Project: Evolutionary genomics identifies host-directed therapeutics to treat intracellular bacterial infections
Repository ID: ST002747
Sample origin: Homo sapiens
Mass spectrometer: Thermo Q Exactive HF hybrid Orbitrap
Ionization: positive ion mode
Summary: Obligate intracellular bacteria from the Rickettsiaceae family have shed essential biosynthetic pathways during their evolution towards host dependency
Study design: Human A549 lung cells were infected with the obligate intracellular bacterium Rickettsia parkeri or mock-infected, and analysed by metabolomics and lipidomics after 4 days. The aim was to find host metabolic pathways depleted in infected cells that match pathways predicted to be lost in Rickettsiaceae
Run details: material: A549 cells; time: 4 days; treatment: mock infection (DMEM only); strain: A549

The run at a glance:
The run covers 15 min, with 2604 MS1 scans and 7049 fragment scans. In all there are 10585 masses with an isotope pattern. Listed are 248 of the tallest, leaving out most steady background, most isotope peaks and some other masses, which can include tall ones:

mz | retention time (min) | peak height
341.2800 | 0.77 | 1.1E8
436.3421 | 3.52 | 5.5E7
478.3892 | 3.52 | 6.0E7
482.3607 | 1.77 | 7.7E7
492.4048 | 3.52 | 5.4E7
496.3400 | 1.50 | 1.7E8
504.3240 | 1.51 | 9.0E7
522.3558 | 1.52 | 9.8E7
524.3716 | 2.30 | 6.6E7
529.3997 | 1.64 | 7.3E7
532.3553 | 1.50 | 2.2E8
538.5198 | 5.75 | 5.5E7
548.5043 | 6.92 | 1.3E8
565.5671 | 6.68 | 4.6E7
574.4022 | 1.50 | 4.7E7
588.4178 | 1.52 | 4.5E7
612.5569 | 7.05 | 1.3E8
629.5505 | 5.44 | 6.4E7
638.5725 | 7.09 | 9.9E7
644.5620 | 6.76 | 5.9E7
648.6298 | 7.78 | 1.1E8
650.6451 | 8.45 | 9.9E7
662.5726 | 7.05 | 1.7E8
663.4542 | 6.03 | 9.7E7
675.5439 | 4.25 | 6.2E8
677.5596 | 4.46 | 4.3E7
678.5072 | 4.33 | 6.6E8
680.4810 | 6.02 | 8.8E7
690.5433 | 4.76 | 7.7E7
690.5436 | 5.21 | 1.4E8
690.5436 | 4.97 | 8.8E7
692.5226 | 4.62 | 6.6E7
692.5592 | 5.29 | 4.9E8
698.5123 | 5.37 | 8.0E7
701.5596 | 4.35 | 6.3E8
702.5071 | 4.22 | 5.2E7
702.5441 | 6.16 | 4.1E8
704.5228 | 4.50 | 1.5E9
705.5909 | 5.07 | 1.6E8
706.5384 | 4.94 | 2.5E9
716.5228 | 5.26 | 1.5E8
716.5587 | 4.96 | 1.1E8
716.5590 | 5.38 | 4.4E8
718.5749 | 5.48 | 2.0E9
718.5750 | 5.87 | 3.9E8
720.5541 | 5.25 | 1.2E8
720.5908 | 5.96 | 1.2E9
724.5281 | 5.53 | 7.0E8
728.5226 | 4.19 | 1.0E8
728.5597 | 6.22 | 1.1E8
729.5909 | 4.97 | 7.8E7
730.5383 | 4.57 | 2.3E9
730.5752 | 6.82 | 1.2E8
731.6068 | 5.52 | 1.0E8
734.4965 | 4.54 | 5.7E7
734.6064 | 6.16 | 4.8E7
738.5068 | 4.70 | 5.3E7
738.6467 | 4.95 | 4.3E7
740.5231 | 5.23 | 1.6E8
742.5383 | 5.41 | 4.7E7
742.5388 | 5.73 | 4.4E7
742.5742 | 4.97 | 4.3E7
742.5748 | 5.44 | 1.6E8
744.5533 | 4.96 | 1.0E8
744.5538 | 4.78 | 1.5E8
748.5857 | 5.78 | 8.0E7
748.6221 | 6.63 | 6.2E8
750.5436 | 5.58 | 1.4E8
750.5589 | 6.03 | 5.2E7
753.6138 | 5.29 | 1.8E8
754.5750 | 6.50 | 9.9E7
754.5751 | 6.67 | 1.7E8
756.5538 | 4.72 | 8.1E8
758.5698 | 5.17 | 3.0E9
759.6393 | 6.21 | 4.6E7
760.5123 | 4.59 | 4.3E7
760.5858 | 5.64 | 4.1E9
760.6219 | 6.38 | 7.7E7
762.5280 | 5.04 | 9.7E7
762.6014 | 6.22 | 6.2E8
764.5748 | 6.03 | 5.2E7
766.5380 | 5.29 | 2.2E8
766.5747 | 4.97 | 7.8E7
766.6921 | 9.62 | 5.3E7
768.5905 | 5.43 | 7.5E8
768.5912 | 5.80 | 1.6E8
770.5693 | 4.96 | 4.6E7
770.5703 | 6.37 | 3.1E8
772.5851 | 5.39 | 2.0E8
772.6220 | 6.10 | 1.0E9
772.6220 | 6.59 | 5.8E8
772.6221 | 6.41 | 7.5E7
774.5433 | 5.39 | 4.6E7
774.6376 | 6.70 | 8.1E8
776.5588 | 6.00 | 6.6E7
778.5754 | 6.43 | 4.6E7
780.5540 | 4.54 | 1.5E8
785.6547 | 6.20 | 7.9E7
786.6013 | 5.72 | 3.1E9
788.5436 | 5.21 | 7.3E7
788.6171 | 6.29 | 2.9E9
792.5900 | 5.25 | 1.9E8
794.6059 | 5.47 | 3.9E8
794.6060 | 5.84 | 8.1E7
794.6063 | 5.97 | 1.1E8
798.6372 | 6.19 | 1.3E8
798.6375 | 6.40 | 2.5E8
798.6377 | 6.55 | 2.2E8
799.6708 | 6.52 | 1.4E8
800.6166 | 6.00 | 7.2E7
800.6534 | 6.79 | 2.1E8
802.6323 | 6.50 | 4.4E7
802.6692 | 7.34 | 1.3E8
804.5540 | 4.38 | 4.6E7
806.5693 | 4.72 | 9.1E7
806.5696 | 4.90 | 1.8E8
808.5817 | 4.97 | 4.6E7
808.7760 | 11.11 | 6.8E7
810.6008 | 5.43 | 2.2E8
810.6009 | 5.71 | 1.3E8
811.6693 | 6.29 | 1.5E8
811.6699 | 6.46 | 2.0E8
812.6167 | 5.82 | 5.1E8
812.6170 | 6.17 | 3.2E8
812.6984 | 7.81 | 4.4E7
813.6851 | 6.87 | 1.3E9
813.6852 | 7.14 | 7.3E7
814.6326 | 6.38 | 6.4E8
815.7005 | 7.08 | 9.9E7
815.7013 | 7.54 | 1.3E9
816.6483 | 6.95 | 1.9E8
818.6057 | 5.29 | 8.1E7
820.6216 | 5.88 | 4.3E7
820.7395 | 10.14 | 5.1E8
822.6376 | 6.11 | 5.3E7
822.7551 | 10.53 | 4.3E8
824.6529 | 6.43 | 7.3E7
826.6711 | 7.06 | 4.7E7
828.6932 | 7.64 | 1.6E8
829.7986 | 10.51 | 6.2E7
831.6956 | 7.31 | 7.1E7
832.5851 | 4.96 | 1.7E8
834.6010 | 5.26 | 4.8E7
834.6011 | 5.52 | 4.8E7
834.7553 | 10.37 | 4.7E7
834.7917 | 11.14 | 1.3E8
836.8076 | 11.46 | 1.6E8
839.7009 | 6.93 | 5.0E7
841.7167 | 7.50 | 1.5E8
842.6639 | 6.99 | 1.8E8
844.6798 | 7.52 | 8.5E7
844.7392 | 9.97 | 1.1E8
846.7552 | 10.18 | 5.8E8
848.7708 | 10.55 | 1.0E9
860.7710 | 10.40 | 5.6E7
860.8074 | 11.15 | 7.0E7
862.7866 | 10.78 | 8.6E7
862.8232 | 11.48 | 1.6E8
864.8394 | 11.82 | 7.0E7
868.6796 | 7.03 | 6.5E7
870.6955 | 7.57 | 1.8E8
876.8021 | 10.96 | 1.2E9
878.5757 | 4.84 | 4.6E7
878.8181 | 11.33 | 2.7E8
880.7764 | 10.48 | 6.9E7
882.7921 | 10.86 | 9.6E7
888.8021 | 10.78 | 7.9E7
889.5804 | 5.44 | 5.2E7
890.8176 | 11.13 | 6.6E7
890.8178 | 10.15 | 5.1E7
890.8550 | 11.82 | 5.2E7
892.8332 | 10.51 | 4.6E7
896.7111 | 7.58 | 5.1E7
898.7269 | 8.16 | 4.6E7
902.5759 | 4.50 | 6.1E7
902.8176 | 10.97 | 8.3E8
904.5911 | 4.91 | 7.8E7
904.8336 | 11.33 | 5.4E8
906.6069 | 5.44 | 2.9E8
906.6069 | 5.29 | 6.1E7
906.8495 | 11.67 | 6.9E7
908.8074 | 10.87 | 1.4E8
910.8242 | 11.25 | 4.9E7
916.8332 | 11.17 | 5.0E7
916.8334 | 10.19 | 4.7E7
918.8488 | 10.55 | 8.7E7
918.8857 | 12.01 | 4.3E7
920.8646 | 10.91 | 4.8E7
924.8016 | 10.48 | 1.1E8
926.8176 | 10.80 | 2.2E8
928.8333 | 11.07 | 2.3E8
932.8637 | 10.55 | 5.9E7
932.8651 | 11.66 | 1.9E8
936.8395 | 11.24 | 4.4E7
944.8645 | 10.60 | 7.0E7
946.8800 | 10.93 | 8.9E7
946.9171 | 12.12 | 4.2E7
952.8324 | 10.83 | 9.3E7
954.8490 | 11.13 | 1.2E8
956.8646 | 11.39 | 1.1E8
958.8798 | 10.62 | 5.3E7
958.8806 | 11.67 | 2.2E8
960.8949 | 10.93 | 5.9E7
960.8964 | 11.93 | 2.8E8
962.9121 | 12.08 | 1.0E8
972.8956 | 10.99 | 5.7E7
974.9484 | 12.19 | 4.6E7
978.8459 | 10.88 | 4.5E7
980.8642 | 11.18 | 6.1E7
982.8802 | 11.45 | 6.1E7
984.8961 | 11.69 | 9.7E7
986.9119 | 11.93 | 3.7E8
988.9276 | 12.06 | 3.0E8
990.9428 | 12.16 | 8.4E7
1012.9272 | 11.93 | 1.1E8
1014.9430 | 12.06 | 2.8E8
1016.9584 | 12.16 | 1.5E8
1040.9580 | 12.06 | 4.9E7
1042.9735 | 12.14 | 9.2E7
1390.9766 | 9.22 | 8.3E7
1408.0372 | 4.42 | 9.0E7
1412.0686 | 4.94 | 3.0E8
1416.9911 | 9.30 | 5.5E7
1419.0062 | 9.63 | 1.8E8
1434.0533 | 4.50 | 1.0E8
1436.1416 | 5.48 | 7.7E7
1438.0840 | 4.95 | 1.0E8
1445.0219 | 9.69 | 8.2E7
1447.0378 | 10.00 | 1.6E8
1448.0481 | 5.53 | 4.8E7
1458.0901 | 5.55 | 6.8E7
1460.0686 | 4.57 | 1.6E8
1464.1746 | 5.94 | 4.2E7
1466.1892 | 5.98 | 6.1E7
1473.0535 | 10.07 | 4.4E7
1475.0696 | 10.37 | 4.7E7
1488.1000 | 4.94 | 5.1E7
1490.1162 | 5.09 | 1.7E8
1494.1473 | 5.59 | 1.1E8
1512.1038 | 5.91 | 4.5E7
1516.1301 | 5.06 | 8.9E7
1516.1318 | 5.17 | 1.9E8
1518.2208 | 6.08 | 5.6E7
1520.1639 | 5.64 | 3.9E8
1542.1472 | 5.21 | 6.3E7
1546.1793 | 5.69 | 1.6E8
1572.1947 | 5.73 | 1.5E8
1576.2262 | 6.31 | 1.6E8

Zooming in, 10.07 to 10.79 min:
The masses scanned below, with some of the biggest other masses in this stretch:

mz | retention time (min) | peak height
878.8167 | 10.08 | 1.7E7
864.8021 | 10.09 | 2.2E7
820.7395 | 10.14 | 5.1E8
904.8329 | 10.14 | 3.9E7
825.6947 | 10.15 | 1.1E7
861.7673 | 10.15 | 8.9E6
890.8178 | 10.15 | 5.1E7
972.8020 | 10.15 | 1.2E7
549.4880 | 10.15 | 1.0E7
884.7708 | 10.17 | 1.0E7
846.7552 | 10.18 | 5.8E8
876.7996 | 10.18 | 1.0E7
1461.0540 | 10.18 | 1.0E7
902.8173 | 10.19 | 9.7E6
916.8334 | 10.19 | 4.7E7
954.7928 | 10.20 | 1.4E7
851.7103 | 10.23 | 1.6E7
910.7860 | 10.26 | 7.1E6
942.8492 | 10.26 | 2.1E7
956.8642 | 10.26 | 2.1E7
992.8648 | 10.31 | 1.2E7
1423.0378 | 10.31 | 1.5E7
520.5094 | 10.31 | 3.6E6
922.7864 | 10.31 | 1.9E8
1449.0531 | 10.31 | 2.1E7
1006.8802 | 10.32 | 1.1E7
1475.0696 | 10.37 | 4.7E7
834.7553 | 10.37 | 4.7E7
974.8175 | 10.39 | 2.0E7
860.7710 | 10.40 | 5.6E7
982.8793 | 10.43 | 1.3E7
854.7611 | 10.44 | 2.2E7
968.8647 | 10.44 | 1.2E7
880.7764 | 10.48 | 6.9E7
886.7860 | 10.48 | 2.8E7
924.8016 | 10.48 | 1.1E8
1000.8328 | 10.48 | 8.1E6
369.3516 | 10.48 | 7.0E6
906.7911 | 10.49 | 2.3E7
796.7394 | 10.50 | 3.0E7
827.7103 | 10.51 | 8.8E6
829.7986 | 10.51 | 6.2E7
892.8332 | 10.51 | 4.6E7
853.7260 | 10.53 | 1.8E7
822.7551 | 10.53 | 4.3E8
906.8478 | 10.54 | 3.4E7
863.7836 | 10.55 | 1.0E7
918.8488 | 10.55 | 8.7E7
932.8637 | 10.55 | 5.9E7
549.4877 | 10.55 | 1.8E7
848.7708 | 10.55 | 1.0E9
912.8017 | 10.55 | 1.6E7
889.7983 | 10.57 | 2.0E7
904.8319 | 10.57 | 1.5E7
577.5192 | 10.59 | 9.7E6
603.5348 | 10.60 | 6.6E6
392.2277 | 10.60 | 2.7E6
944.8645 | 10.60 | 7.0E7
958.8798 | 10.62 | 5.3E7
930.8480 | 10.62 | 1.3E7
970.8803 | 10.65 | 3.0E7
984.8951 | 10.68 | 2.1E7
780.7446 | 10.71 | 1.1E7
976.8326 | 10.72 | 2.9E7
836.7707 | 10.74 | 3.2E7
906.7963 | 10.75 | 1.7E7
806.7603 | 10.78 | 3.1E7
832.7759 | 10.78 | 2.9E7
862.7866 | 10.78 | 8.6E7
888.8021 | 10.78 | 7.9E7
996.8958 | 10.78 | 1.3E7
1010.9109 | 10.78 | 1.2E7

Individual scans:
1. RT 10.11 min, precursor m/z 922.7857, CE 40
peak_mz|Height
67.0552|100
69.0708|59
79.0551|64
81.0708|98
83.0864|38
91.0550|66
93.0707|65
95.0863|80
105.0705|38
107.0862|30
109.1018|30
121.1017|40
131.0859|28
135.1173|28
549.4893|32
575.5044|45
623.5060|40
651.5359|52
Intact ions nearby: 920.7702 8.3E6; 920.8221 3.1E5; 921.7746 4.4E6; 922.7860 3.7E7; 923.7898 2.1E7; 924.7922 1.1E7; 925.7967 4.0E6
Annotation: [M+NH4]+ of TG 56:7, C59H100O6 (rule-based lipid annotation).
Peaks:
  623.5060 C41H67O4+
  135.1173 C10H15+
  131.0859 C10H11+
  121.1017 C9H13+
  109.1018 C8H13+
  107.0862 C8H11+
  105.0705 C8H9+
  95.0863 C7H11+
  93.0707 C7H9+
  91.0550 C7H7+
  83.0864 C6H11+
  81.0708 C6H9+
  79.0551 C6H7+
  69.0708 C5H9+
  67.0552 C5H7+

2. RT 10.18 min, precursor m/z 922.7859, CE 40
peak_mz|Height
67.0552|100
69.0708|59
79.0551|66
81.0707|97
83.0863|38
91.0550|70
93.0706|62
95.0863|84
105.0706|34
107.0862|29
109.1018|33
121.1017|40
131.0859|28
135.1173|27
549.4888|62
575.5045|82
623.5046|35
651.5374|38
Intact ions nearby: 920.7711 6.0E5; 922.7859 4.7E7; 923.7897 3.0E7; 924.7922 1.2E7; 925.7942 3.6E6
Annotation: Level 3: TG 56:7 | C59H100O6 | [M+NH4]+.
Peaks:
  651.5374 C43H71O4+
  135.1173 C10H15+
  131.0859 C10H11+
  121.1017 C9H13+
  109.1018 C8H13+
  107.0862 C8H11+
  105.0706 C8H9+
  95.0863 C7H11+
  93.0706 C7H9+
  91.0550 C7H7+
  83.0863 C6H11+
  81.0707 C6H9+
  79.0551 C6H7+
  69.0708 C5H9+
  67.0552 C5H7+

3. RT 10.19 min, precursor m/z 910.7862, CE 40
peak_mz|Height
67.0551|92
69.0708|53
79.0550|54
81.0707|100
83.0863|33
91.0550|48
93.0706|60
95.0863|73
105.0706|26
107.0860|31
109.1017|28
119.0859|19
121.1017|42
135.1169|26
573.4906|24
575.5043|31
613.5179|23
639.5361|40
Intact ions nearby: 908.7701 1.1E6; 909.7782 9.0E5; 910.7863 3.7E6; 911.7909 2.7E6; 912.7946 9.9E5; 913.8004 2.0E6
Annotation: Lipid: TG 55:6 (C58H100O6, [M+NH4]+).
Peaks:
  573.4906 C37H65O4+
  135.1169 C10H15+
  121.1017 C9H13+
  119.0859 C9H11+
  109.1017 C8H13+
  107.0860 C8H11+
  105.0706 C8H9+
  95.0863 C7H11+
  93.0706 C7H9+
  91.0550 C7H7+
  83.0863 C6H11+
  81.0707 C6H9+
  79.0550 C6H7+
  69.0708 C5H9+
  67.0551 C5H7+

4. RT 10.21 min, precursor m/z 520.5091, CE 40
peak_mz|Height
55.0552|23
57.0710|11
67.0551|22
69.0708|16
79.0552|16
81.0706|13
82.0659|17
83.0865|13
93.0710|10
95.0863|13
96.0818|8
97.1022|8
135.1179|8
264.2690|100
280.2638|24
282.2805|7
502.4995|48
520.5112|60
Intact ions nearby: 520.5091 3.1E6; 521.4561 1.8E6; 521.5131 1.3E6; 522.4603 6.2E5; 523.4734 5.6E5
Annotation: ceramide; Cer 18:1;O2/16:0; C34H67NO3; [M+H-H2O]+.
Peaks:
  520.5112 C34H66NO2+ precursor
  282.2805 C18H36NO+
  135.1179 C10H15+
  97.1022 C7H13+
  96.0818 C6H10N+
  95.0863 C7H11+
  93.0710 C7H9+
  83.0865 C6H11+
  82.0659 C5H8N+
  81.0706 C6H9+
  79.0552 C6H7+
  69.0708 C5H9+
  67.0551 C5H7+
  57.0710 C4H9+
  55.0552 C4H7+

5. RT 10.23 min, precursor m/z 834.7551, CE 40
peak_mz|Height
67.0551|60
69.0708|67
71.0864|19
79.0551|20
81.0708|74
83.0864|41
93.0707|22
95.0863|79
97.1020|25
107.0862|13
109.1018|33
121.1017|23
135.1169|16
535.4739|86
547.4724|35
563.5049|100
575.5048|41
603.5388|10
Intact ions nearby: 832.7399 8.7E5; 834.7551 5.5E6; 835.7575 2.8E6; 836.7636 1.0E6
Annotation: Lipid: TG 49:2 (C52H96O6, [M+NH4]+). Sum composition; the individual chains are not resolved.
Peaks:
  603.5388 C39H71O4+
  535.4739 C34H63O4+
  135.1169 C10H15+
  121.1017 C9H13+
  109.1018 C8H13+
  107.0862 C8H11+
  97.1020 C7H13+
  95.0863 C7H11+
  93.0707 C7H9+
  83.0864 C6H11+
  81.0708 C6H9+
  79.0551 C6H7+
  71.0864 C5H11+
  69.0708 C5H9+
  67.0551 C5H7+

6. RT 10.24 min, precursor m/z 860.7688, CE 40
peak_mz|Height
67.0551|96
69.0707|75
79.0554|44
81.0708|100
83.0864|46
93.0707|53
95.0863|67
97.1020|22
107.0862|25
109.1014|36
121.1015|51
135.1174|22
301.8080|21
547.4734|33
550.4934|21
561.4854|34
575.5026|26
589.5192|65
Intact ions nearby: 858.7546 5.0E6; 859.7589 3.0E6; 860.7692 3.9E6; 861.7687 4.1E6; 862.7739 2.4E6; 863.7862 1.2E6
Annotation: Ion formula C54H102NO6+; adduct and structure open. Likely class: Glycerolipids.
Peaks:
  135.1174 C10H15+
  121.1015 C9H13+
  109.1014 C8H13+
  107.0862 C8H11+
  97.1020 C7H13+
  95.0863 C7H11+
  93.0707 C7H9+
  83.0864 C6H11+
  81.0708 C6H9+
  79.0554 C6H7+
  69.0707 C5H9+
  67.0551 C5H7+

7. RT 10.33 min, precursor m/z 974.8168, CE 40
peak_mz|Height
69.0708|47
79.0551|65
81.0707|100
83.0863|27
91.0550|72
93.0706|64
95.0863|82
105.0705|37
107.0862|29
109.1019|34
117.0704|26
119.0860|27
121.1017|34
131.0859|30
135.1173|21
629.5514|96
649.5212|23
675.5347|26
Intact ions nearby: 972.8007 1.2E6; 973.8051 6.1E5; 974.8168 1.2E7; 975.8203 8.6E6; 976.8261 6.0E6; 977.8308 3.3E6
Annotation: Ion formula C63H108NO6+; adduct and structure open. Likely class: Glycerolipids.
Peaks:
  649.5212 C43H69O4+
  135.1173 C10H15+
  131.0859 C10H11+
  121.1017 C9H13+
  119.0860 C9H11+
  117.0704 C9H9+
  109.1019 C8H13+
  107.0862 C8H11+
  105.0705 C8H9+
  95.0863 C7H11+
  93.0706 C7H9+
  91.0550 C7H7+
  83.0863 C6H11+
  81.0707 C6H9+
  79.0551 C6H7+
  69.0708 C5H9+

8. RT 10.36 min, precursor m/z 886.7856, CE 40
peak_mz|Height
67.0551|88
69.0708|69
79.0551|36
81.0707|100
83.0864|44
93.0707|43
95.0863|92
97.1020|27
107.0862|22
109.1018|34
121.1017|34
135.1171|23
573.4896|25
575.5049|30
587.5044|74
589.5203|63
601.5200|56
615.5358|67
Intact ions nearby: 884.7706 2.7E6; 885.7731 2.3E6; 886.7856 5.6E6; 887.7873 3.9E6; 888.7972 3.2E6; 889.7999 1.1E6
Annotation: Lipid: TG 53:4 (C56H100O6, [M+NH4]+).
Peaks:
  135.1171 C10H15+
  121.1017 C9H13+
  109.1018 C8H13+
  107.0862 C8H11+
  97.1020 C7H13+
  95.0863 C7H11+
  93.0707 C7H9+
  83.0864 C6H11+
  81.0707 C6H9+
  79.0551 C6H7+
  69.0708 C5H9+
  67.0551 C5H7+

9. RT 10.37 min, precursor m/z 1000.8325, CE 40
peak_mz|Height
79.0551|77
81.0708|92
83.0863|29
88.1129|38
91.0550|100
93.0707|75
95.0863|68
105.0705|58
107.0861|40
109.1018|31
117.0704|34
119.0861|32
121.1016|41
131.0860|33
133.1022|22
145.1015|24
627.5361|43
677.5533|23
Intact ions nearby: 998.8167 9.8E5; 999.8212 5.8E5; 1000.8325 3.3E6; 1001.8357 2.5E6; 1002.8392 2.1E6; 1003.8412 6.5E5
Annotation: Ion formula C65H110NO6+; adduct and structure open. Likely class: Glycerolipids.
Peaks:
  677.5533 C45H73O4+
  145.1015 C11H13+
  133.1022 C10H13+
  131.0860 C10H11+
  121.1016 C9H13+
  119.0861 C9H11+
  117.0704 C9H9+
  109.1018 C8H13+
  107.0861 C8H11+
  105.0705 C8H9+
  95.0863 C7H11+
  93.0707 C7H9+
  91.0550 C7H7+
  83.0863 C6H11+
  81.0708 C6H9+
  79.0551 C6H7+

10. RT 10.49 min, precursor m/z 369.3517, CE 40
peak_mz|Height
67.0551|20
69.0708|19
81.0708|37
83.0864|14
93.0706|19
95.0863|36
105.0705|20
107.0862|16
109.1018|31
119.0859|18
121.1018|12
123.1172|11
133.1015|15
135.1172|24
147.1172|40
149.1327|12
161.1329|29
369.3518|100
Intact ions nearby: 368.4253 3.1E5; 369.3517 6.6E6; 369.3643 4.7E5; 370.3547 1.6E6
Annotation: Small ions: 135.1172 C10H15+, 133.1015 C10H13+, 123.1172 C9H15+, 121.1018 C9H13+, 119.0859 C9H11+, 109.1018 C8H13+, 107.0862 C8H11+, 105.0705 C8H9+, 95.0863 C7H11+, 93.0706 C7H9+, 83.0864 C6H11+, 81.0708 C6H9+, 69.0708 C5H9+, 67.0551 C5H7+.

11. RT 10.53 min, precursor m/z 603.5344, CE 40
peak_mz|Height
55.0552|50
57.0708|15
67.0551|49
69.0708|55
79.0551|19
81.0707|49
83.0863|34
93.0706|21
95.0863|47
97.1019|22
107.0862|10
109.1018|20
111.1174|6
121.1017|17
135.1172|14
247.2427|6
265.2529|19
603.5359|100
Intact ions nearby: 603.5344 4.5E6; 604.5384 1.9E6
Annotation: Ion formula C39H71O4+; adduct and structure open. Likely class: Glycerolipids.
Peaks:
  603.5359 C39H71O4+ precursor
  135.1172 C10H15+
  121.1017 C9H13+
  111.1174 C8H15+
  109.1018 C8H13+
  107.0862 C8H11+
  97.1019 C7H13+
  95.0863 C7H11+
  93.0706 C7H9+
  83.0863 C6H11+
  81.0707 C6H9+
  79.0551 C6H7+
  69.0708 C5H9+
  67.0551 C5H7+
  57.0708 C4H9+
  55.0552 C4H7+

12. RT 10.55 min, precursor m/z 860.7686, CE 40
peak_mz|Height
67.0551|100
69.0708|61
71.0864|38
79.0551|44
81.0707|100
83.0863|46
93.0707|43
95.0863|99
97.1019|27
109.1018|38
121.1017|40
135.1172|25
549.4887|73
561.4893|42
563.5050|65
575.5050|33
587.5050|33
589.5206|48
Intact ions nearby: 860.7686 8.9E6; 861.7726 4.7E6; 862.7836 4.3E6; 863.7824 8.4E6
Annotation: Lipid: TG 51:3 (C54H98O6, [M+NH4]+).
Peaks:
  135.1172 C10H15+
  121.1017 C9H13+
  109.1018 C8H13+
  97.1019 C7H13+
  95.0863 C7H11+
  93.0707 C7H9+
  83.0863 C6H11+
  81.0707 C6H9+
  79.0551 C6H7+
  71.0864 C5H11+
  69.0708 C5H9+
  67.0551 C5H7+

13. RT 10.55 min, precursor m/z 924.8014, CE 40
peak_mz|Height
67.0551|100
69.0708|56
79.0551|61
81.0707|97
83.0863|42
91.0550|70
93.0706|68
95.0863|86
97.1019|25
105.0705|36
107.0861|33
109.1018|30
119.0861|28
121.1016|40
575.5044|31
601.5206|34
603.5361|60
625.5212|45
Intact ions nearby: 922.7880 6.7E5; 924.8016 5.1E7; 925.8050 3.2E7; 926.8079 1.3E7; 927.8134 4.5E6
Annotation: Level 3: TG 56:6 | C59H102O6 | [M+NH4]+.
Peaks:
  625.5212 C41H69O4+
  121.1016 C9H13+
  119.0861 C9H11+
  109.1018 C8H13+
  107.0861 C8H11+
  105.0705 C8H9+
  97.1019 C7H13+
  95.0863 C7H11+
  93.0706 C7H9+
  91.0550 C7H7+
  83.0863 C6H11+
  81.0707 C6H9+
  79.0551 C6H7+
  69.0708 C5H9+
  67.0551 C5H7+

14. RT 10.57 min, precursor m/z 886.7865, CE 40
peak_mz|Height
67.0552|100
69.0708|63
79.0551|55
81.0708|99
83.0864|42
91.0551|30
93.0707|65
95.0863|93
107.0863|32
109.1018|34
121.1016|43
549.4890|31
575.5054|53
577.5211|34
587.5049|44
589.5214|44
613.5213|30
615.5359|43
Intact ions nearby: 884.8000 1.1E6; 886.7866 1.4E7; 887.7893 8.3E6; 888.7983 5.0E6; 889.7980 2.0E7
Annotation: Level 3: TG 53:4 | C56H100O6 | [M+NH4]+.
Peaks:
  613.5213 C40H69O4+
  589.5214 C38H69O4+
  577.5211 C37H69O4+
  575.5054 C37H67O4+
  121.1016 C9H13+
  109.1018 C8H13+
  107.0863 C8H11+
  95.0863 C7H11+
  93.0707 C7H9+
  91.0551 C7H7+
  83.0864 C6H11+
  81.0708 C6H9+
  79.0551 C6H7+
  69.0708 C5H9+
  67.0552 C5H7+

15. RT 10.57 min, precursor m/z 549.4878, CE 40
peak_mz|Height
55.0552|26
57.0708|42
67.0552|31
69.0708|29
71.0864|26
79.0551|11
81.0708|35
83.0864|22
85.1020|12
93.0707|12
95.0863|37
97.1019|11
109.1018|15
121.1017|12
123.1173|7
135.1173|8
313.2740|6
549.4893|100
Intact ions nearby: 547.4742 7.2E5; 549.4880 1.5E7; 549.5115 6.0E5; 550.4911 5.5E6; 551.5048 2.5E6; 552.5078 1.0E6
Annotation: Likely formula C35H66O5 ([M+H-H2O]+, ion C35H65O4+). Likely class: Glycerolipids.
Peaks:
  549.4893 C35H65O4+ precursor
  135.1173 C10H15+
  123.1173 C9H15+
  121.1017 C9H13+
  109.1018 C8H13+
  97.1019 C7H13+
  95.0863 C7H11+
  93.0707 C7H9+
  85.1020 C6H13+
  83.0864 C6H11+
  81.0708 C6H9+
  79.0551 C6H7+
  71.0864 C5H11+
  69.0708 C5H9+
  67.0552 C5H7+
  57.0708 C4H9+
  55.0552 C4H7+

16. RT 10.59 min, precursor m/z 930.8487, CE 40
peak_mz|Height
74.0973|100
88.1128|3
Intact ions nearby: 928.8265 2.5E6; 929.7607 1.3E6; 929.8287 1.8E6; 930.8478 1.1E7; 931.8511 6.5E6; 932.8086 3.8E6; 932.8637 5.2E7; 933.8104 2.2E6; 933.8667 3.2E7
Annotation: Ion formula C59H112NO6+; adduct and structure open. Likely class: Glycerolipids.

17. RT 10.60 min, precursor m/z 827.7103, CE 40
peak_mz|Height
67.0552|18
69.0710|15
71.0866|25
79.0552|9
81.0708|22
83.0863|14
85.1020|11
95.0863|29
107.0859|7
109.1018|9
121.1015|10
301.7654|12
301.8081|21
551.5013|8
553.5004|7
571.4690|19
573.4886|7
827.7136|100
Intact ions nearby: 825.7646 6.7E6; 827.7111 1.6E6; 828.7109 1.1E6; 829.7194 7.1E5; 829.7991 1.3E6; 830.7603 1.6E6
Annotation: Ion formula probably C51H96NaO6+.
Peaks:
  827.7136 C51H96NaO6+ precursor
  573.4886 C35H66NaO4+
  553.5004 C36H66NaO2+
  121.1015 C9H13+
  109.1018 C8H13+
  107.0859 C8H11+
  95.0863 C7H11+
  85.1020 C6H13+
  83.0863 C6H11+
  81.0708 C6H9+
  79.0552 C6H7+
  71.0866 C5H11+
  69.0710 C5H9+
  67.0552 C5H7+

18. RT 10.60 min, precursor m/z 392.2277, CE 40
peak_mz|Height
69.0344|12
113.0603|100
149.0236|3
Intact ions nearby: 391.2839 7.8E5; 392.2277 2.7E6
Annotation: Likely formula C18H30O8 ([M+NH4]+, ion C18H34NO8+).
Chance of each structure for C18H30O8 [M+NH4]+:
  C=C(C)C(=O)OCCOCCOCCOCCOCCOC(=O)C(=C)C 53%
  other 47%
Peaks:
  113.0603 C6H9O2+
  69.0344 C4H5O+

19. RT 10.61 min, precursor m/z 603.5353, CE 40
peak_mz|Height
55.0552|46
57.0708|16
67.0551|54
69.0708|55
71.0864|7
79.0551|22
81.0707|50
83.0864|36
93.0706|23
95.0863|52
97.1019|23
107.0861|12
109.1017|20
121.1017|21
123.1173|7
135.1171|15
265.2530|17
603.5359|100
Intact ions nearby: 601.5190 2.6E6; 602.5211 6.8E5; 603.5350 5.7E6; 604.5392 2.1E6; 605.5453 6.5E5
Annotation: Ion formula C39H71O4+; adduct and structure open. Likely class: Glycerolipids.
Peaks:
  603.5359 C39H71O4+ precursor
  135.1171 C10H15+
  123.1173 C9H15+
  121.1017 C9H13+
  109.1017 C8H13+
  107.0861 C8H11+
  97.1019 C7H13+
  95.0863 C7H11+
  93.0706 C7H9+
  83.0864 C6H11+
  81.0707 C6H9+
  79.0551 C6H7+
  71.0864 C5H11+
  69.0708 C5H9+
  67.0551 C5H7+
  57.0708 C4H9+
  55.0552 C4H7+

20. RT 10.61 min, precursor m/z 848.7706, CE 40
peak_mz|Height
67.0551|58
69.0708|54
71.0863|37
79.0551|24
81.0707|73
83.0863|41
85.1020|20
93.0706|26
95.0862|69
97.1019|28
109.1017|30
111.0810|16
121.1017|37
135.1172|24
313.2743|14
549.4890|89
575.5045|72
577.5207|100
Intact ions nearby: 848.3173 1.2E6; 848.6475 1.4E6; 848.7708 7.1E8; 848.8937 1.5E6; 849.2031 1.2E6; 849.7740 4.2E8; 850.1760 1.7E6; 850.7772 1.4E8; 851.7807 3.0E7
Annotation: triacylglycerol; TG 50:2; C53H98O6; [M+NH4]+.
Peaks:
  135.1172 C10H15+
  121.1017 C9H13+
  111.0810 C7H11O+
  109.1017 C8H13+
  97.1019 C7H13+
  95.0862 C7H11+
  93.0706 C7H9+
  85.1020 C6H13+
  83.0863 C6H11+
  81.0707 C6H9+
  79.0551 C6H7+
  71.0863 C5H11+
  69.0708 C5H9+
  67.0551 C5H7+

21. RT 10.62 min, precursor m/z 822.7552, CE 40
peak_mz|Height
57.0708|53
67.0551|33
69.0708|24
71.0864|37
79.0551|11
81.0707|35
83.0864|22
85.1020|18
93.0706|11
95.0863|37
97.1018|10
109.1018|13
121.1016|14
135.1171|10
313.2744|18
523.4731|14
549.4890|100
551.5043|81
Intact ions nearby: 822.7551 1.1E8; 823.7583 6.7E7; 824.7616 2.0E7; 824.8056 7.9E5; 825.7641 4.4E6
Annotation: Level 3: TG 48:1 | C51H96O6 | [M+NH4]+.
Peaks:
  135.1171 C10H15+
  121.1016 C9H13+
  109.1018 C8H13+
  97.1018 C7H13+
  95.0863 C7H11+
  93.0706 C7H9+
  85.1020 C6H13+
  83.0864 C6H11+
  81.0707 C6H9+
  79.0551 C6H7+
  71.0864 C5H11+
  69.0708 C5H9+
  67.0551 C5H7+
  57.0708 C4H9+

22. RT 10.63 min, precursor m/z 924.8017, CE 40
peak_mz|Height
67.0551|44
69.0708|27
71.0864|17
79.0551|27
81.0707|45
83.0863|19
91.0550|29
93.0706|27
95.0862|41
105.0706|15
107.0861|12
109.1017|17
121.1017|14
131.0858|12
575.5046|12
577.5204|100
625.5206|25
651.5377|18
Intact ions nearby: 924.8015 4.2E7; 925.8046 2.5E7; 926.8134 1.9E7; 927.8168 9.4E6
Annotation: Lipid: TG 56:6 (C59H102O6, [M+NH4]+). Sum composition; the individual chains are not resolved.
Peaks:
  651.5377 C43H71O4+
  131.0858 C10H11+
  121.1017 C9H13+
  109.1017 C8H13+
  107.0861 C8H11+
  105.0706 C8H9+
  95.0862 C7H11+
  93.0706 C7H9+
  91.0550 C7H7+
  83.0863 C6H11+
  81.0707 C6H9+
  79.0551 C6H7+
  71.0864 C5H11+
  69.0708 C5H9+
  67.0551 C5H7+

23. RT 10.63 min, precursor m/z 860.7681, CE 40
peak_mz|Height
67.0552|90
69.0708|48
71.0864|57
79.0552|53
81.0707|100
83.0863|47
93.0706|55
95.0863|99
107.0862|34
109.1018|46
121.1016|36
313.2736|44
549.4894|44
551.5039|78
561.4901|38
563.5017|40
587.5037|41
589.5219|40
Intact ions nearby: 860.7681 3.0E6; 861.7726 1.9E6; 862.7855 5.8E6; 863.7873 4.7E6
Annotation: Lipid: TG 51:3 (C54H98O6, [M+NH4]+). Sum composition; the individual chains are not resolved.
Peaks:
  589.5219 C38H69O4+
  561.4901 C36H65O4+
  121.1016 C9H13+
  109.1018 C8H13+
  107.0862 C8H11+
  95.0863 C7H11+
  93.0706 C7H9+
  83.0863 C6H11+
  81.0707 C6H9+
  79.0552 C6H7+
  71.0864 C5H11+
  69.0708 C5H9+
  67.0552 C5H7+

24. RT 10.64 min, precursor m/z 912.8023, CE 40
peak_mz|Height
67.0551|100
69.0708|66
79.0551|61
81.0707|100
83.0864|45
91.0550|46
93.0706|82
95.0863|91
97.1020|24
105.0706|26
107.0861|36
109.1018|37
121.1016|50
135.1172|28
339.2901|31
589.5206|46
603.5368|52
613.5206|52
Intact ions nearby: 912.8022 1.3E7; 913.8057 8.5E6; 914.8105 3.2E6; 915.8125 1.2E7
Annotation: triacylglycerol; TG 55:5; C58H102O6; [M+NH4]+.
Peaks:
  603.5368 C39H71O4+
  135.1172 C10H15+
  121.1016 C9H13+
  109.1018 C8H13+
  107.0861 C8H11+
  105.0706 C8H9+
  97.1020 C7H13+
  95.0863 C7H11+
  93.0706 C7H9+
  91.0550 C7H7+
  83.0864 C6H11+
  81.0707 C6H9+
  79.0551 C6H7+
  69.0708 C5H9+
  67.0551 C5H7+

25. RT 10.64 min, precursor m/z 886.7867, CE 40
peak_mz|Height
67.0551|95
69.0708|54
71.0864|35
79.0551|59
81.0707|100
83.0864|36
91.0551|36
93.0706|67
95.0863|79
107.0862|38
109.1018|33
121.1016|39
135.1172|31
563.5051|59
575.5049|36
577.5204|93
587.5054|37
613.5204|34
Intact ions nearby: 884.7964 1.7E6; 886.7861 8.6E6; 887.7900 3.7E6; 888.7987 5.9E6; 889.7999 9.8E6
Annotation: Level 3: TG 53:4 | C56H100O6 | [M+NH4]+.
Peaks:
  587.5054 C38H67O4+
  135.1172 C10H15+
  121.1016 C9H13+
  109.1018 C8H13+
  107.0862 C8H11+
  95.0863 C7H11+
  93.0706 C7H9+
  91.0551 C7H7+
  83.0864 C6H11+
  81.0707 C6H9+
  79.0551 C6H7+
  71.0864 C5H11+
  69.0708 C5H9+
  67.0551 C5H7+

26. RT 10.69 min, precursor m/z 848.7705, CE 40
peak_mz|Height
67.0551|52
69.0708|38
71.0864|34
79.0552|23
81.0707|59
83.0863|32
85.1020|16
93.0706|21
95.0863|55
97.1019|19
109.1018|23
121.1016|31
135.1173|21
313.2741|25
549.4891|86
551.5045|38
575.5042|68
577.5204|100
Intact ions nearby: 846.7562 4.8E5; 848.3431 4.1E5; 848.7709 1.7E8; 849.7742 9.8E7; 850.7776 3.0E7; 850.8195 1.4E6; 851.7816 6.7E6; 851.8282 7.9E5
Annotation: Level 3: TG 50:2 | C53H98O6 | [M+NH4]+. Only the total of carbons and double bonds is known.
Peaks:
  135.1173 C10H15+
  121.1016 C9H13+
  109.1018 C8H13+
  97.1019 C7H13+
  95.0863 C7H11+
  93.0706 C7H9+
  85.1020 C6H13+
  83.0863 C6H11+
  81.0707 C6H9+
  79.0552 C6H7+
  71.0864 C5H11+
  69.0708 C5H9+
  67.0551 C5H7+

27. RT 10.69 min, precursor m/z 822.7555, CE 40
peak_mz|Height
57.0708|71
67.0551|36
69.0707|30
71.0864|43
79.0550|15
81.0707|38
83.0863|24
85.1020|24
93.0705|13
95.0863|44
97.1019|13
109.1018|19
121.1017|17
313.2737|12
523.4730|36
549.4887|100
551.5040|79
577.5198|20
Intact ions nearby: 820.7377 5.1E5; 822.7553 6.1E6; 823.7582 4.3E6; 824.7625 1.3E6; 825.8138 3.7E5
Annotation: Lipid: TG 48:1 (C51H96O6, [M+NH4]+).
Peaks:
  121.1017 C9H13+
  109.1018 C8H13+
  97.1019 C7H13+
  95.0863 C7H11+
  93.0705 C7H9+
  85.1020 C6H13+
  83.0863 C6H11+
  81.0707 C6H9+
  79.0550 C6H7+
  71.0864 C5H11+
  69.0707 C5H9+
  67.0551 C5H7+
  57.0708 C4H9+

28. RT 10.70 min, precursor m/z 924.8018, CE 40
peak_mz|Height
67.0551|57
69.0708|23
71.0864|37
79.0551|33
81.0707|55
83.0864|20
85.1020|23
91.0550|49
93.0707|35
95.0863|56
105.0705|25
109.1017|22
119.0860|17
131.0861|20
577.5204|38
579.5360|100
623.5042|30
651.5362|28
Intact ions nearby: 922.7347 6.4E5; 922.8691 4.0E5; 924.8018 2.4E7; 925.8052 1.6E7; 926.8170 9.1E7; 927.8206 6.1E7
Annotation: Lipid: TG 56:6 (C59H102O6, [M+NH4]+).
Peaks:
  131.0861 C10H11+
  119.0860 C9H11+
  109.1017 C8H13+
  105.0705 C8H9+
  95.0863 C7H11+
  93.0707 C7H9+
  91.0550 C7H7+
  85.1020 C6H13+
  83.0864 C6H11+
  81.0707 C6H9+
  79.0551 C6H7+
  71.0864 C5H11+
  69.0708 C5H9+
  67.0551 C5H7+

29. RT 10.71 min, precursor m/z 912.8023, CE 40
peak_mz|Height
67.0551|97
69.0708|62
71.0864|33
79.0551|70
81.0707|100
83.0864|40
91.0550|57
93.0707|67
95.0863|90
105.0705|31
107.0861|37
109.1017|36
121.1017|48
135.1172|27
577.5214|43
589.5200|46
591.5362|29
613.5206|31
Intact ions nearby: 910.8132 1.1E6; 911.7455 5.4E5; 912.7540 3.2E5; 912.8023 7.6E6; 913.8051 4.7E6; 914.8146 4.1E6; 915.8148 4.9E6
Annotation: triacylglycerol; TG 55:5; C58H102O6; [M+NH4]+.
Peaks:
  577.5214 C37H69O4+
  135.1172 C10H15+
  121.1017 C9H13+
  109.1017 C8H13+
  107.0861 C8H11+
  105.0705 C8H9+
  95.0863 C7H11+
  93.0707 C7H9+
  91.0550 C7H7+
  83.0864 C6H11+
  81.0707 C6H9+
  79.0551 C6H7+
  71.0864 C5H11+
  69.0708 C5H9+
  67.0551 C5H7+

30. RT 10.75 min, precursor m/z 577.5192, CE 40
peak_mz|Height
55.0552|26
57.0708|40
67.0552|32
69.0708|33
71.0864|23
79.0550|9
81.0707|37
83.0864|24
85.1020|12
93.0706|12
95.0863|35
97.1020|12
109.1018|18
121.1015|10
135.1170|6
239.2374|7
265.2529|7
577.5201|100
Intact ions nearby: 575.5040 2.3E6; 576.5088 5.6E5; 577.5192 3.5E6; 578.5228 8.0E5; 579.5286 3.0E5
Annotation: Ion formula C37H69O4+; adduct and structure open. Likely class: Glycerolipids.
Peaks:
  577.5201 C37H69O4+ precursor
  135.1170 C10H15+
  121.1015 C9H13+
  109.1018 C8H13+
  97.1020 C7H13+
  95.0863 C7H11+
  93.0706 C7H9+
  85.1020 C6H13+
  83.0864 C6H11+
  81.0707 C6H9+
  79.0550 C6H7+
  71.0864 C5H11+
  69.0708 C5H9+
  67.0552 C5H7+
  57.0708 C4H9+
  55.0552 C4H7+

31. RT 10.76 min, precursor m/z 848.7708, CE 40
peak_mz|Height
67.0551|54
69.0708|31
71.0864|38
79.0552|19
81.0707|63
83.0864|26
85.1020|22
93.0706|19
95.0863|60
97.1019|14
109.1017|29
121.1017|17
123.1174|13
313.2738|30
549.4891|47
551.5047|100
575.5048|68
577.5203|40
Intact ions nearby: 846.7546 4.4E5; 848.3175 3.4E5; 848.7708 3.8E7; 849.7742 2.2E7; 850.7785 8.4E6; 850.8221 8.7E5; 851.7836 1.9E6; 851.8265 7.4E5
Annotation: Lipid: TG 50:2 (C53H98O6, [M+NH4]+). Sum composition; the individual chains are not resolved.
Peaks:
  123.1174 C9H15+
  121.1017 C9H13+
  109.1017 C8H13+
  97.1019 C7H13+
  95.0863 C7H11+
  93.0706 C7H9+
  85.1020 C6H13+
  83.0864 C6H11+
  81.0707 C6H9+
  79.0552 C6H7+
  71.0864 C5H11+
  69.0708 C5H9+
  67.0551 C5H7+

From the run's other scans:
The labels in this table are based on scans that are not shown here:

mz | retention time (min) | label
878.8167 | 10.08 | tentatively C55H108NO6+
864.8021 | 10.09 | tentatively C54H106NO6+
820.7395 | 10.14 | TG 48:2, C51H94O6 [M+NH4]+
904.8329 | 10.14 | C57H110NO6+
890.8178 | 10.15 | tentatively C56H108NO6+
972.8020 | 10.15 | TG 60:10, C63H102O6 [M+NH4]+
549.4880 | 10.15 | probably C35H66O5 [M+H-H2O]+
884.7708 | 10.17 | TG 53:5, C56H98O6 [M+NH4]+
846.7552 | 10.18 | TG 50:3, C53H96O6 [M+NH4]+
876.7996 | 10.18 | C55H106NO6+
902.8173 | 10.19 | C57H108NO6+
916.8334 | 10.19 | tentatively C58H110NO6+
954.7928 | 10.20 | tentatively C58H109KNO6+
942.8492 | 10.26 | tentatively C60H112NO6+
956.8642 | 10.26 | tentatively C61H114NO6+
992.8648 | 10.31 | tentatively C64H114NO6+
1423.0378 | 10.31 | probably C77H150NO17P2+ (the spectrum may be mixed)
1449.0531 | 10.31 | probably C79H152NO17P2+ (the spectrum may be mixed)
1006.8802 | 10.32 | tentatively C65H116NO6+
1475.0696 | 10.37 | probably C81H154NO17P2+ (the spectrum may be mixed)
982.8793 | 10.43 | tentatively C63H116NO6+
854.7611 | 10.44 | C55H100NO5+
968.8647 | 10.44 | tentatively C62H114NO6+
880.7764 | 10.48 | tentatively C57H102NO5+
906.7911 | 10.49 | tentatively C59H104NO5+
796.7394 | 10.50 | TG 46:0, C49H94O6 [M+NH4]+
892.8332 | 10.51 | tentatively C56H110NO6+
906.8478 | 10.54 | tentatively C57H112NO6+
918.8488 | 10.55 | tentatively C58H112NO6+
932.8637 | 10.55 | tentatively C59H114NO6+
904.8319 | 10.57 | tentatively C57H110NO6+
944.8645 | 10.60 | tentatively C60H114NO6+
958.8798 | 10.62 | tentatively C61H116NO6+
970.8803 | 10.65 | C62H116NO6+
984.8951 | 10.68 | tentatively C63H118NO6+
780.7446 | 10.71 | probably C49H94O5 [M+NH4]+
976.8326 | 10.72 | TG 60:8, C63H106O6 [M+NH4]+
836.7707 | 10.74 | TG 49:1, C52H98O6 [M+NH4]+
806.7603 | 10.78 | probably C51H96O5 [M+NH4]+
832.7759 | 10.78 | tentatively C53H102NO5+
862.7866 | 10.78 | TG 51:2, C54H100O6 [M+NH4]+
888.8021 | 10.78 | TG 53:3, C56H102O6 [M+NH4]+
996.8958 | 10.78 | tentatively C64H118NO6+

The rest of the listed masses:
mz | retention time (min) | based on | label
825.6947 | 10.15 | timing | probably [M+Na]+ of the molecule that gives 820.7395 (TG 48:2)
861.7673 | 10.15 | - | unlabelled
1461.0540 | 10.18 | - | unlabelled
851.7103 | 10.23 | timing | probably [M+Na]+ of the molecule that gives 846.7552 (TG 50:3)
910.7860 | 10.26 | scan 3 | TG 55:6, C58H100O6 [M+NH4]+
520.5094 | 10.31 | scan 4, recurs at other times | Cer 18:1;O2/16:0, C34H67NO3 [M+H-H2O]+ (perhaps background, or a peak's tail)
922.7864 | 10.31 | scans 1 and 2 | TG 56:7, C59H100O6 [M+NH4]+
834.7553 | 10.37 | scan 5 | TG 49:2, C52H96O6 [M+NH4]+
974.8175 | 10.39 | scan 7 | C63H108NO6+
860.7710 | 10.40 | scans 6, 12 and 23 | TG 51:3, C54H98O6 [M+NH4]+
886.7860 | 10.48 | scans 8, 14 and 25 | TG 53:4, C56H100O6 [M+NH4]+
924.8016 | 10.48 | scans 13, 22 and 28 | TG 56:6, C59H102O6 [M+NH4]+
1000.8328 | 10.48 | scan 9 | C65H110NO6+
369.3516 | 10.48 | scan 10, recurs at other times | unlabelled (perhaps background, or a peak's tail)
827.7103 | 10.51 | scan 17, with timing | probably [M+Na]+ of the molecule that gives 822.7551 (TG 48:1)
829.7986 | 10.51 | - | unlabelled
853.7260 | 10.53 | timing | probably [M+Na]+ of the molecule that gives 848.7708 (TG 50:2)
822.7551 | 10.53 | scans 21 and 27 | TG 48:1, C51H96O6 [M+NH4]+
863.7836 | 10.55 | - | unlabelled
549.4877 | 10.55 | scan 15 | probably C35H66O5 [M+H-H2O]+
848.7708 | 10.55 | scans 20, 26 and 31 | TG 50:2, C53H98O6 [M+NH4]+
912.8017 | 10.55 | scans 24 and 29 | TG 55:5, C58H102O6 [M+NH4]+
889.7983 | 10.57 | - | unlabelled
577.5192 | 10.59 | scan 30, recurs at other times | C37H69O4+ (perhaps background, or a peak's tail)
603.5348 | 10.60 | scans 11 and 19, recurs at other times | C39H71O4+ (perhaps background, or a peak's tail)
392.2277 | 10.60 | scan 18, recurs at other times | probably C18H30O8 [M+NH4]+ (perhaps background, or a peak's tail)
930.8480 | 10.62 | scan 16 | C59H112NO6+
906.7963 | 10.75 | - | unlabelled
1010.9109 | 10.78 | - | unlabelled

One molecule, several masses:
- At 10.14 min, 2 masses probably come from one molecule, TG 48:2 (C51H94O6): 820.7395 [M+NH4]+ and 825.6947 [M+Na]+.
- At 10.18 min, 2 masses probably come from one molecule, TG 50:3 (C53H96O6): 846.7552 [M+NH4]+ and 851.7103 [M+Na]+.
- At 10.53 min, 2 masses probably come from one molecule, TG 48:1 (C51H96O6): 822.7551 [M+NH4]+ and 827.7103 [M+Na]+.
- At 10.55 min, 2 masses probably come from one molecule, TG 50:2 (C53H98O6): 848.7708 [M+NH4]+ and 853.7260 [M+Na]+.